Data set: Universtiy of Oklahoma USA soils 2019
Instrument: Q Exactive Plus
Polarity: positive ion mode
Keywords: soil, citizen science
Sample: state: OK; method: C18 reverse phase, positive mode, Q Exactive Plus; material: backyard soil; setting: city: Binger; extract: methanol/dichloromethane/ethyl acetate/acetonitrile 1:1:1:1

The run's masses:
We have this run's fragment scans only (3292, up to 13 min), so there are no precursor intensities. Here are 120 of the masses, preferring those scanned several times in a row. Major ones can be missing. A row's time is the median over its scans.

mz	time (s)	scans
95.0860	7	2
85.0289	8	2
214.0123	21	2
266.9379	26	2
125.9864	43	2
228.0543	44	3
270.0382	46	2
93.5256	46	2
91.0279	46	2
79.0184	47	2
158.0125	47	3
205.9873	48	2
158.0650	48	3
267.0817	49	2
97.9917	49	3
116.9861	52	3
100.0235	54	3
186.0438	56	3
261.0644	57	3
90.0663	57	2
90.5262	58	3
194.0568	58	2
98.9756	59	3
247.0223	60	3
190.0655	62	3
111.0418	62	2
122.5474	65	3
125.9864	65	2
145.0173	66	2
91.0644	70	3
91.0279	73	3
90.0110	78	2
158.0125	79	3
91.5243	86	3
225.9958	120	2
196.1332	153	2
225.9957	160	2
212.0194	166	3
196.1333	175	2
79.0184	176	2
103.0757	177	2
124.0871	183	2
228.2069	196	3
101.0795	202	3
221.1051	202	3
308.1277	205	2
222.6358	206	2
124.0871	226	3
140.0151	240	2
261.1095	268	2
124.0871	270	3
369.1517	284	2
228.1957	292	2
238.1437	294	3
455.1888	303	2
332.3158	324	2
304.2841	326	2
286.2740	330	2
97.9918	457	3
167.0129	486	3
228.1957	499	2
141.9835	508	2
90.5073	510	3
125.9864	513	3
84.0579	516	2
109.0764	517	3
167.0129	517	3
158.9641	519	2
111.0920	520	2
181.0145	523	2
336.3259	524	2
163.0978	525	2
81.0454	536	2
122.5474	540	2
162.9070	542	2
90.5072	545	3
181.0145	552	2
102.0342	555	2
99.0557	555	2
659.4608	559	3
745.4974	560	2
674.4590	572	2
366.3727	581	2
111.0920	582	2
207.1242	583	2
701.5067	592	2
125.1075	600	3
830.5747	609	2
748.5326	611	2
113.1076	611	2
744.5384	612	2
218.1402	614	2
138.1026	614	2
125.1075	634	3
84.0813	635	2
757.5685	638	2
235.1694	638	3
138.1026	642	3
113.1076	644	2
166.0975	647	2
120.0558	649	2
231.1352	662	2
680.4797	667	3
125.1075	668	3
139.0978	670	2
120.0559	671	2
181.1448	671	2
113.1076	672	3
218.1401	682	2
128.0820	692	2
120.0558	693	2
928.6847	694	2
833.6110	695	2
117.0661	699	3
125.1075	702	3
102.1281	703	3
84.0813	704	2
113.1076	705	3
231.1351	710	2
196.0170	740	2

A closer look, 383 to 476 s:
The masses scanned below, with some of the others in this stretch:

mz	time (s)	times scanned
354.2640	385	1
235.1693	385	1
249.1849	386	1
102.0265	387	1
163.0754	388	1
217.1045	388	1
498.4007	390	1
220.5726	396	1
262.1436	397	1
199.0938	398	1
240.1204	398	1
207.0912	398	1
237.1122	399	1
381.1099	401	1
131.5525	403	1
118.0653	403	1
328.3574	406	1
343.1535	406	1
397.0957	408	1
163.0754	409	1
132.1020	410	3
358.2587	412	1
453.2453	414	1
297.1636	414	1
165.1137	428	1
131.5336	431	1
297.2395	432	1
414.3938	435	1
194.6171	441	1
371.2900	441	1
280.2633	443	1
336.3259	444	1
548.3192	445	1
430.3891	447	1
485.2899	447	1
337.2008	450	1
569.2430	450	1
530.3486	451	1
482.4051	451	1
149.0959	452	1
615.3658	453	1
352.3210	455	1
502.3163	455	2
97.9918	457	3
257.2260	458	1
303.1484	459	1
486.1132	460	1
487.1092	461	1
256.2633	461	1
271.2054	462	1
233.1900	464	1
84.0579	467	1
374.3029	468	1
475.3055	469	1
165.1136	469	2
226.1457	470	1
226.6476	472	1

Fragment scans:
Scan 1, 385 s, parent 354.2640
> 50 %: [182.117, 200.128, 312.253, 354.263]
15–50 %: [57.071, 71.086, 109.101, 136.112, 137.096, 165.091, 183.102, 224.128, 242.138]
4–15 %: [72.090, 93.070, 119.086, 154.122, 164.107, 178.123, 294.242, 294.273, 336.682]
Composition C20H36NO4+; not identified further.
Peaks:
- 57.071 C4H9+
- 71.086 C5H11+
- 93.070 C7H9+
- 109.101 C8H13+
- 119.086 C9H11+
- 136.112 C9H14N+
- 137.096 C9H13O+
- 154.122 C9H16NO+
- 164.107 C10H14NO+ (loss of C10H22O3)
- 165.091 C10H13O2+ (loss of C10H23NO2)
- 178.123 C11H16NO+ (loss of C9H20O3)
- 182.117 C10H16NO2+ (loss of C10H20O2)
- 183.102 C10H15O3+ (loss of C10H21NO)
- 200.128 C10H18NO3+ (loss of C10H18O)
- 224.128 C12H18NO3+ (loss of C8H18O)
- 242.138 C12H20NO4+ (loss of C8H16)
- 294.242 C18H32NO2+ (loss of C2H4O2)
- 312.253 C18H34NO3+ (loss of C2H2O)
- 354.263 precursor

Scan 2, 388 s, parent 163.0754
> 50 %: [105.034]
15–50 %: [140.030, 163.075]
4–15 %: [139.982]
Composition C10H11O2+; not identified further.
Peaks:
- 105.034 C7H5O+ (loss of C3H6O)
- 163.075 precursor
Possible structures (probability):
- 3-hydroxypropyl benzoate, O=C(OCCCO)c1ccccc1 as [M+H-H2O]+, p=5%
- Benzoylacetone, CC(=O)CC(=O)c1ccccc1 as [M+H]+, p=5%
- Allyl benzoate, C=CCOC(=O)c1ccccc1 as [M+H]+, p=4%
- not listed, p=86%

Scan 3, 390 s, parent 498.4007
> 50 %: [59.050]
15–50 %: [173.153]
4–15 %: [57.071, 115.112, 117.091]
Likely formula C25H52O8 ([M+NH4]+, ion C25H56NO8+). Class: Organooxygen compounds.
Peaks:
- 57.071 C4H9+
- 59.050 C3H7O+
- 115.112 C7H15O+
- 117.091 C6H13O2+
- 173.153 C10H21O2+
Possible structures for C25H52O8 [M+NH4]+ (probability):
- CCCCOCC(C)OCC(C)OCC(C)OCC(C)OCC(C)OCC(C)OCC(C)O, p=25%
- CCCCOC(C)COC(C)COC(C)COC(C)COC(C)COC(C)COC(C)CO, p=7%
- not listed, p=68%

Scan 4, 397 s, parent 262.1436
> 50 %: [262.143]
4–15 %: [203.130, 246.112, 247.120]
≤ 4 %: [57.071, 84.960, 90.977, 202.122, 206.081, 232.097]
Likely formula C15H19NO3 ([M+H]+, ion C15H20NO3+). Class: Benzoxazoles.
Peaks:
- 57.071 C4H9+
- 202.122 C13H16NO+ (loss of C2H4O2)
- 203.130 C13H17NO+•
- 206.081 C11H12NO3+ (loss of C4H8)
- 232.097 C13H14NO3+ (loss of C2H6)
- 246.112 C14H16NO3+ (loss of CH4)
- 247.120 C14H17NO3+•
- 262.143 precursor

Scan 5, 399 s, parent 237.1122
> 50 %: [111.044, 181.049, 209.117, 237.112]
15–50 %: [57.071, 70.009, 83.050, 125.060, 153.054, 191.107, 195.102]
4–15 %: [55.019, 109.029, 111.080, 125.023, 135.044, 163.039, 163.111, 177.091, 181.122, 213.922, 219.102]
Composition C13H17O4+; not identified further.
Peaks:
- 55.019 C3H3O+ (loss of C10H14O3)
- 57.071 C4H9+ (loss of C9H8O4)
- 83.050 C5H7O+ (loss of C8H10O3)
- 109.029 C6H5O2+ (loss of C7H12O2)
- 111.044 C6H7O2+ (loss of C7H10O2)
- 111.080 C7H11O+ (loss of C6H6O3)
- 125.023 C6H5O3+ (loss of C7H12O)
- 125.060 C7H9O2+ (loss of C6H8O2)
- 135.044 C8H7O2+ (loss of C5H10O2)
- 153.054 C8H9O3+ (loss of C5H8O)
- 163.039 C9H7O3+ (loss of C4H10O)
- 163.111 C11H15O+ (loss of C2H2O3)
- 177.091 C11H13O2+ (loss of C2H4O2)
- 181.049 C9H9O4+ (loss of C4H8)
- 181.122 C11H17O2+ (loss of C2O2)
- 191.107 C12H15O2+ (loss of CH2O2)
- 195.102 C11H15O3+ (loss of C2H2O)
- 209.117 C12H17O3+ (loss of CO)
- 219.102 C13H15O3+ (loss of H2O)
- 237.112 precursor

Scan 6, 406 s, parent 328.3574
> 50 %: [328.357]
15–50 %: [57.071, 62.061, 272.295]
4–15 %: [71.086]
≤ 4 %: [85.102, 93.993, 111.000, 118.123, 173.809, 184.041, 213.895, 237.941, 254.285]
Likely formula C21H45NO ([M+H]+, ion C21H46NO+). Class: Organonitrogen compounds.
Peaks:
- 57.071 C4H9+
- 62.061 C2H8NO+
- 71.086 C5H11+
- 85.102 C6H13+
- 118.123 C6H16NO+
- 254.285 C17H36N+ (loss of C4H10O)
- 272.295 C17H38NO+ (loss of C4H8)
- 328.357 precursor

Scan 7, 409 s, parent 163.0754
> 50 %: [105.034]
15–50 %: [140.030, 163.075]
Composition C10H11O2+; not identified further.
Peaks:
- 105.034 C7H5O+ (loss of C3H6O)
- 163.075 precursor
Possible structures (probability):
- 3-hydroxypropyl benzoate, O=C(OCCCO)c1ccccc1 as [M+H-H2O]+, p=5%
- Benzoylacetone, CC(=O)CC(=O)c1ccccc1 as [M+H]+, p=5%
- Allyl benzoate, C=CCOC(=O)c1ccccc1 as [M+H]+, p=4%
- not listed, p=86%

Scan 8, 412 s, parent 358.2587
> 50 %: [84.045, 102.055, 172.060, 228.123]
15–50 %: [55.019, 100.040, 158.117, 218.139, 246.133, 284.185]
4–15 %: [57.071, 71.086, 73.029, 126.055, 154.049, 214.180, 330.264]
Likely formula C19H35NO5 ([M+H]+, ion C19H36NO5+). Class: Carboxylic acids and derivatives.
Peaks:
- 55.019 C3H3O+
- 57.071 C4H9+
- 71.086 C5H11+
- 73.029 C3H5O2+
- 84.045 C4H6NO+
- 100.040 C4H6NO2+
- 102.055 C4H8NO2+
- 126.055 C6H8NO2+
- 154.049 C7H8NO3+
- 158.117 C8H16NO2+
- 172.060 C7H10NO4+ (loss of C12H26O)
- 214.180 C12H24NO2+ (loss of C7H12O3)
- 218.139 C10H20NO4+ (loss of C9H16O)
- 228.123 C11H18NO4+ (loss of C8H18O)
- 246.133 C11H20NO5+ (loss of C8H16)
- 284.185 C15H26NO4+ (loss of C4H10O)
- 330.264 C18H36NO4+ (loss of CO)

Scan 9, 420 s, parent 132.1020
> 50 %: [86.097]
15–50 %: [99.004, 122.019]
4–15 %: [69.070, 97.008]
Likely formula C6H13NO2 ([M+H]+, ion C6H14NO2+). Class: Carboxylic acids and derivatives.
Peaks:
- 69.070 C5H9+ (loss of CH5NO2)
- 86.097 C5H12N+ (loss of CH2O2)
Possible structures for C6H13NO2 [M+H]+ (probability):
- Leucine, CC(C)CC(N)C(=O)O, p=30%
- Isoleucine, CCC(C)C(N)C(=O)O, p=13%
- Norleucine, CCCCC(N)C(=O)O, p=3%
- not listed, p=54%

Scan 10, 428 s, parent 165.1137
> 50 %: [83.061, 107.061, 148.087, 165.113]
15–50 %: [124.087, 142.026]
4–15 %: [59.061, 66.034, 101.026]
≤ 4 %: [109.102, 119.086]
Composition C8H13N4+; not identified further.
Peaks:
- 59.061 C2H7N2+ (loss of C6H6N2)
- 66.034 C4H4N+ (loss of C4H9N3)
- 83.061 C4H7N2+ (loss of C4H6N2)
- 107.061 C6H7N2+ (loss of C2H6N2)
- 124.087 C6H10N3+ (loss of C2H3N)
- 148.087 C8H10N3+ (loss of NH3)
- 165.113 precursor

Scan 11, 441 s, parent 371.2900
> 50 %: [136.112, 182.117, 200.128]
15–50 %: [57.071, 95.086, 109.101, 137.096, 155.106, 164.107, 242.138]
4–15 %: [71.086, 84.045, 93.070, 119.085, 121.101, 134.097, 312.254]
Composition C20H39N2O4+; not identified further. Class: Fatty Acyls.
Peaks:
- 57.071 C4H9+
- 71.086 C5H11+
- 84.045 C4H6NO+
- 93.070 C7H9+
- 95.086 C7H11+
- 109.101 C8H13+
- 119.085 C9H11+
- 121.101 C9H13+
- 134.097 C9H12N+
- 136.112 C9H14N+
- 137.096 C9H13O+
- 155.106 C9H15O2+
- 164.107 C10H14NO+
- 182.117 C10H16NO2+ (loss of C10H23NO2)
- 200.128 C10H18NO3+ (loss of C10H21NO)
- 242.138 C12H20NO4+ (loss of C8H19N)
- 312.254 C18H34NO3+ (loss of C2H5NO)

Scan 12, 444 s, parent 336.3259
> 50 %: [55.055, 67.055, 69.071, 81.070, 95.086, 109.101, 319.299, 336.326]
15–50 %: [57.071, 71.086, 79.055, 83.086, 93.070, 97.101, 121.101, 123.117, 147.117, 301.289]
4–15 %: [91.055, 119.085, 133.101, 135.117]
Composition C22H42NO+; not identified further.
Peaks:
- 55.055 C4H7+
- 57.071 C4H9+
- 67.055 C5H7+
- 69.071 C5H9+
- 71.086 C5H11+
- 79.055 C6H7+
- 81.070 C6H9+
- 83.086 C6H11+
- 91.055 C7H7+
- 93.070 C7H9+
- 95.086 C7H11+
- 97.101 C7H13+
- 109.101 C8H13+
- 119.085 C9H11+
- 121.101 C9H13+
- 123.117 C9H15+
- 133.101 C10H13+
- 135.117 C10H15+
- 147.117 C11H15+
- 301.289 C22H37+ (loss of H2O + NH3)
- 319.299 C22H39O+ (loss of NH3)
- 336.326 precursor

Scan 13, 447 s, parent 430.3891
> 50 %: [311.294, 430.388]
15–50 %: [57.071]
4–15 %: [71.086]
Composition C25H52NO4+; not identified further. Class: Fatty Acyls.
Peaks:
- 57.071 C4H9+
- 71.086 C5H11+
- 311.294 C20H39O2+ (loss of C5H13NO2)
- 430.388 precursor

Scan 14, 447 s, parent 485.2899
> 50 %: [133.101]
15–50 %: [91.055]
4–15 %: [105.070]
Level 3: C29H40O6 | [M+H]+ | C(CC)C1OC(c2ccc(CCC)cc2)OC2C(C(O)CO)OC(c3ccc(CCC)cc3)OC12 or isomer. Class: Benzenoids / Benzene and substituted derivatives.
Peaks:
- 91.055 C7H7+
- 105.070 C8H9+
- 133.101 C10H13+

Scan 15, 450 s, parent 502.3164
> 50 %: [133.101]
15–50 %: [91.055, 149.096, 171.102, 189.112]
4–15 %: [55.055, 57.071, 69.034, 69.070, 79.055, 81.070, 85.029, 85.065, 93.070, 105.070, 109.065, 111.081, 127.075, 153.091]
C29H40O6, [M+NH4]+: CCCc1ccc(C2OC(C(O)CO)C3OC(c4ccc(CCC)cc4)OC(CCC)C3O2)cc1 or an isomer (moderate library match).
Peaks:
- 79.055 C6H7+
- 85.065 C5H9O+
- 91.055 C7H7+
- 105.070 C8H9+
- 109.065 C7H9O+
- 133.101 C10H13+
- 149.096 C10H13O+
- 153.091 C9H13O2+
- 171.102 C9H15O3+
- 189.112 C9H17O4+

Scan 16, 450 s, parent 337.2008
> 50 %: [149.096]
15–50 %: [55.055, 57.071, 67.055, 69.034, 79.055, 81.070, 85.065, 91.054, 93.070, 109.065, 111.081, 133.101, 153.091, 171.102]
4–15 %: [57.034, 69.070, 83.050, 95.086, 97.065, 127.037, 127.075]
Likely formula C19H28O5 ([M+H]+, ion C19H29O5+).
Peaks:
- 55.055 C4H7+
- 57.034 C3H5O+
- 57.071 C4H9+
- 67.055 C5H7+
- 69.034 C4H5O+
- 69.070 C5H9+
- 79.055 C6H7+
- 81.070 C6H9+
- 83.050 C5H7O+
- 85.065 C5H9O+
- 91.054 C7H7+
- 93.070 C7H9+
- 95.086 C7H11+
- 97.065 C6H9O+
- 109.065 C7H9O+
- 111.081 C7H11O+
- 127.075 C7H11O2+
- 133.101 C10H13+
- 149.096 C10H13O+ (loss of C9H16O4)
- 153.091 C9H13O2+ (loss of C10H16O3)
- 171.102 C9H15O3+ (loss of C10H14O2)

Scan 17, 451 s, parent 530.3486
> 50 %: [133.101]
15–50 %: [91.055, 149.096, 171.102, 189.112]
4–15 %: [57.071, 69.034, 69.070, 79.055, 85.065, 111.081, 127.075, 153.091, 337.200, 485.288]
Likely formula C31H44O6 ([M+NH4]+, ion C31H48NO6+). Class: Benzene and substituted derivatives.
Peaks:
- 57.071 C4H9+
- 69.034 C4H5O+
- 69.070 C5H9+
- 79.055 C6H7+
- 85.065 C5H9O+
- 91.055 C7H7+
- 111.081 C7H11O+
- 127.075 C7H11O2+
- 133.101 C10H13+
- 149.096 C10H13O+
- 153.091 C9H13O2+
- 171.102 C9H15O3+
- 189.112 C9H17O4+
- 337.200 C19H29O5+ (loss of C12H19NO)

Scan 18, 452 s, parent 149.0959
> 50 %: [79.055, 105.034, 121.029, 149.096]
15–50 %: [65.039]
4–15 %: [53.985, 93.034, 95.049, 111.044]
Composition C10H13O+; not identified further.
Peaks:
- 65.039 C5H5+ (loss of C5H8O)
- 79.055 C6H7+ (loss of C4H6O)
- 93.034 C6H5O+ (loss of C4H8)
- 95.049 C6H7O+ (loss of C4H6)
- 105.034 C7H5O+ (loss of C3H8)
- 149.096 precursor
Possible structures for C10H12O [M+H]+ (probability):
- Cuminaldehyde, CC(C)c1ccc(C=O)cc1, p=25%
- Butyrophenone, CCCC(=O)c1ccccc1, p=5%
- not listed, p=70%

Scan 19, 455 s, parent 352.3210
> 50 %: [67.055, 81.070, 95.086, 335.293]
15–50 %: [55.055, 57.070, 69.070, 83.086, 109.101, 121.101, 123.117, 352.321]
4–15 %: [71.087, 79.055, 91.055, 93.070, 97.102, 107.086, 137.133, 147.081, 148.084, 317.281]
Likely formula C22H38O2 ([M+NH4]+, ion C22H42NO2+). Class: Fatty Acyls.
Peaks:
- 55.055 C4H7+
- 57.070 C4H9+
- 67.055 C5H7+
- 69.070 C5H9+
- 71.087 C5H11+
- 79.055 C6H7+
- 81.070 C6H9+
- 83.086 C6H11+
- 91.055 C7H7+
- 93.070 C7H9+
- 95.086 C7H11+
- 97.102 C7H13+
- 107.086 C8H11+
- 109.101 C8H13+
- 121.101 C9H13+
- 123.117 C9H15+
- 137.133 C10H17+
- 147.081 C10H11O+
- 335.293 C22H39O2+ (loss of NH3)
- 352.321 precursor

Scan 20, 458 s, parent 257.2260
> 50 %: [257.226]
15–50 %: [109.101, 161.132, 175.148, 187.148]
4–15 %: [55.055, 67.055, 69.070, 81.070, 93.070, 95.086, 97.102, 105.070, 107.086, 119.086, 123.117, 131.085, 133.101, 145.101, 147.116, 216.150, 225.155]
Composition C19H29+; not identified further.
Peaks:
- 55.055 C4H7+
- 67.055 C5H7+ (loss of C14H22)
- 69.070 C5H9+ (loss of C14H20)
- 81.070 C6H9+ (loss of C13H20)
- 93.070 C7H9+ (loss of C12H20)
- 95.086 C7H11+ (loss of C12H18)
- 97.102 C7H13+ (loss of C12H16)
- 105.070 C8H9+ (loss of C11H20)
- 107.086 C8H11+ (loss of C11H18)
- 109.101 C8H13+ (loss of C11H16)
- 119.086 C9H11+ (loss of C10H18)
- 123.117 C9H15+ (loss of C10H14)
- 131.085 C10H11+ (loss of C9H18)
- 133.101 C10H13+ (loss of C9H16)
- 145.101 C11H13+ (loss of C8H16)
- 147.116 C11H15+ (loss of C8H14)
- 175.148 C13H19+ (loss of C6H10)
- 187.148 C14H19+ (loss of C5H10)
- 257.226 precursor

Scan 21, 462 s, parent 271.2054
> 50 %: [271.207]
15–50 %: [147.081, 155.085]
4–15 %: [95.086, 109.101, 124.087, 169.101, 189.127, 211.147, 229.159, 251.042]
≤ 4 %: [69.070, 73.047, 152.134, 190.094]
Composition C19H27O+; not identified further.
Peaks:
- 69.070 C5H9+
- 95.086 C7H11+ (loss of C12H16O)
- 109.101 C8H13+ (loss of C11H14O)
- 147.081 C10H11O+ (loss of C9H16)
- 155.085 C12H11+ (loss of C7H16O)
- 169.101 C13H13+ (loss of C6H14O)
- 189.127 C13H17O+ (loss of C6H10)
- 211.147 C16H19+ (loss of C3H8O)
- 229.159 C16H21O+ (loss of C3H6)
- 271.207 precursor

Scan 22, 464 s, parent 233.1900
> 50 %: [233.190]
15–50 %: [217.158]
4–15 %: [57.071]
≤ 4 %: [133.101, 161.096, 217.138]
Composition C16H25O+; not identified further.
Peaks:
- 57.071 C4H9+ (loss of C12H16O)
- 133.101 C10H13+ (loss of C6H12O)
- 161.096 C11H13O+ (loss of C5H12)
- 217.158 C15H21O+ (loss of CH4)
- 233.190 precursor

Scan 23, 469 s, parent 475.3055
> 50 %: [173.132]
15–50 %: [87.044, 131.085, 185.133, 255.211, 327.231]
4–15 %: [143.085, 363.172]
Likely formula C28H42O6 ([M+H]+, ion C28H43O6+).
Peaks:
- 87.044 C4H7O2+
- 131.085 C10H11+
- 143.085 C11H11+
- 173.132 C13H17+
- 185.133 C14H17+
- 255.211 C19H27+
- 327.231 C22H31O2+ (loss of C6H12O4)
Possible structures for C28H42O6 [M+H]+ (probability):
- CC(=O)OCCOCCOCCOC(=O)C1(C)CCCC2(C)c3ccc(C(C)C)cc3CCC12 (in silico), p=21%
- not listed, p=79%

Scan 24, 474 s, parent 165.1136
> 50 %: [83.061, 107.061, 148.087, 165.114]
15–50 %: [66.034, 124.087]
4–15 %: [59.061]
Composition C8H13N4+; not identified further.
Peaks:
- 59.061 C2H7N2+ (loss of C6H6N2)
- 66.034 C4H4N+ (loss of C4H9N3)
- 83.061 C4H7N2+ (loss of C4H6N2)
- 107.061 C6H7N2+ (loss of C2H6N2)
- 124.087 C6H10N3+ (loss of C2H3N)
- 148.087 C8H10N3+ (loss of NH3)
- 165.114 precursor

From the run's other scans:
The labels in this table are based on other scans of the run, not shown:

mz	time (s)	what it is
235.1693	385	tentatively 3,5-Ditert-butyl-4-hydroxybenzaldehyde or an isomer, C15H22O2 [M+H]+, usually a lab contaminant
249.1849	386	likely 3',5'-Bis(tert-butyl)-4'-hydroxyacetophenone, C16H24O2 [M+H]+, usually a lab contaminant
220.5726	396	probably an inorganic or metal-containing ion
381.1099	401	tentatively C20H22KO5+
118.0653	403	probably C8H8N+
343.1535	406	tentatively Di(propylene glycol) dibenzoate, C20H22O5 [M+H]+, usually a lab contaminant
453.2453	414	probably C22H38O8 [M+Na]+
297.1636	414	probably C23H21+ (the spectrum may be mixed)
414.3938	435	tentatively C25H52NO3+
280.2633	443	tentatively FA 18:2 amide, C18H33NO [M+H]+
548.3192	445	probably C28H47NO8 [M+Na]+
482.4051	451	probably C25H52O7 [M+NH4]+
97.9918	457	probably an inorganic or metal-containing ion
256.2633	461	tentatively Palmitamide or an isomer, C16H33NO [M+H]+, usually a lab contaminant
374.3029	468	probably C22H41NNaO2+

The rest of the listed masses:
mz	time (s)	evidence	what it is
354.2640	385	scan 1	C20H36NO4+
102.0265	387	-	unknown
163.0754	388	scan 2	C10H11O2+
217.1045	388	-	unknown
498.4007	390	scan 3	probably C25H52O8 [M+NH4]+
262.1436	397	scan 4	probably C15H19NO3 [M+H]+
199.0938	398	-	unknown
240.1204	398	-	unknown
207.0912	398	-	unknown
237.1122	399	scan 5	C13H17O4+
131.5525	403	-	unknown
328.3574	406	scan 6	probably C21H45NO [M+H]+
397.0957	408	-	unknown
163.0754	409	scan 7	C10H11O2+
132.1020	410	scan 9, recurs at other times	probably C6H13NO2 [M+H]+ (perhaps background, or a peak's tail)
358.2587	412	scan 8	probably C19H35NO5 [M+H]+
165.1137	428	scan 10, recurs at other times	C8H13N4+ (perhaps background, or a peak's tail)
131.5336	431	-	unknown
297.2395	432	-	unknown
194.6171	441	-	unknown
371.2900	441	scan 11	C20H39N2O4+
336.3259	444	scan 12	C22H42NO+
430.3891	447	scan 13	C25H52NO4+
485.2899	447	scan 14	tentatively CCCc1ccc(C2OC(C(O)CO)C3OC(c4ccc(CCC)cc4)OC(CCC)C3O2)cc1 or an isomer, C29H40O6 [M+H]+
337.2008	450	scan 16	probably C19H28O5 [M+H]+
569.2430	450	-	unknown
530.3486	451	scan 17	probably C31H44O6 [M+NH4]+
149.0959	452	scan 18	C10H13O+
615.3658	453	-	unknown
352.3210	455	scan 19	probably C22H38O2 [M+NH4]+
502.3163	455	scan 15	tentatively CCCc1ccc(C2OC(C(O)CO)C3OC(c4ccc(CCC)cc4)OC(CCC)C3O2)cc1 or an isomer, C29H40O6 [M+NH4]+
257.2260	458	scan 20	C19H29+
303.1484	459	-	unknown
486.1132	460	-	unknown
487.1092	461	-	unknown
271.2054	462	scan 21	C19H27O+
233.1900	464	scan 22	C16H25O+
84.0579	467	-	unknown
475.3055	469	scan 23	probably C28H42O6 [M+H]+
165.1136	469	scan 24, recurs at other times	C8H13N4+ (perhaps background, or a peak's tail)
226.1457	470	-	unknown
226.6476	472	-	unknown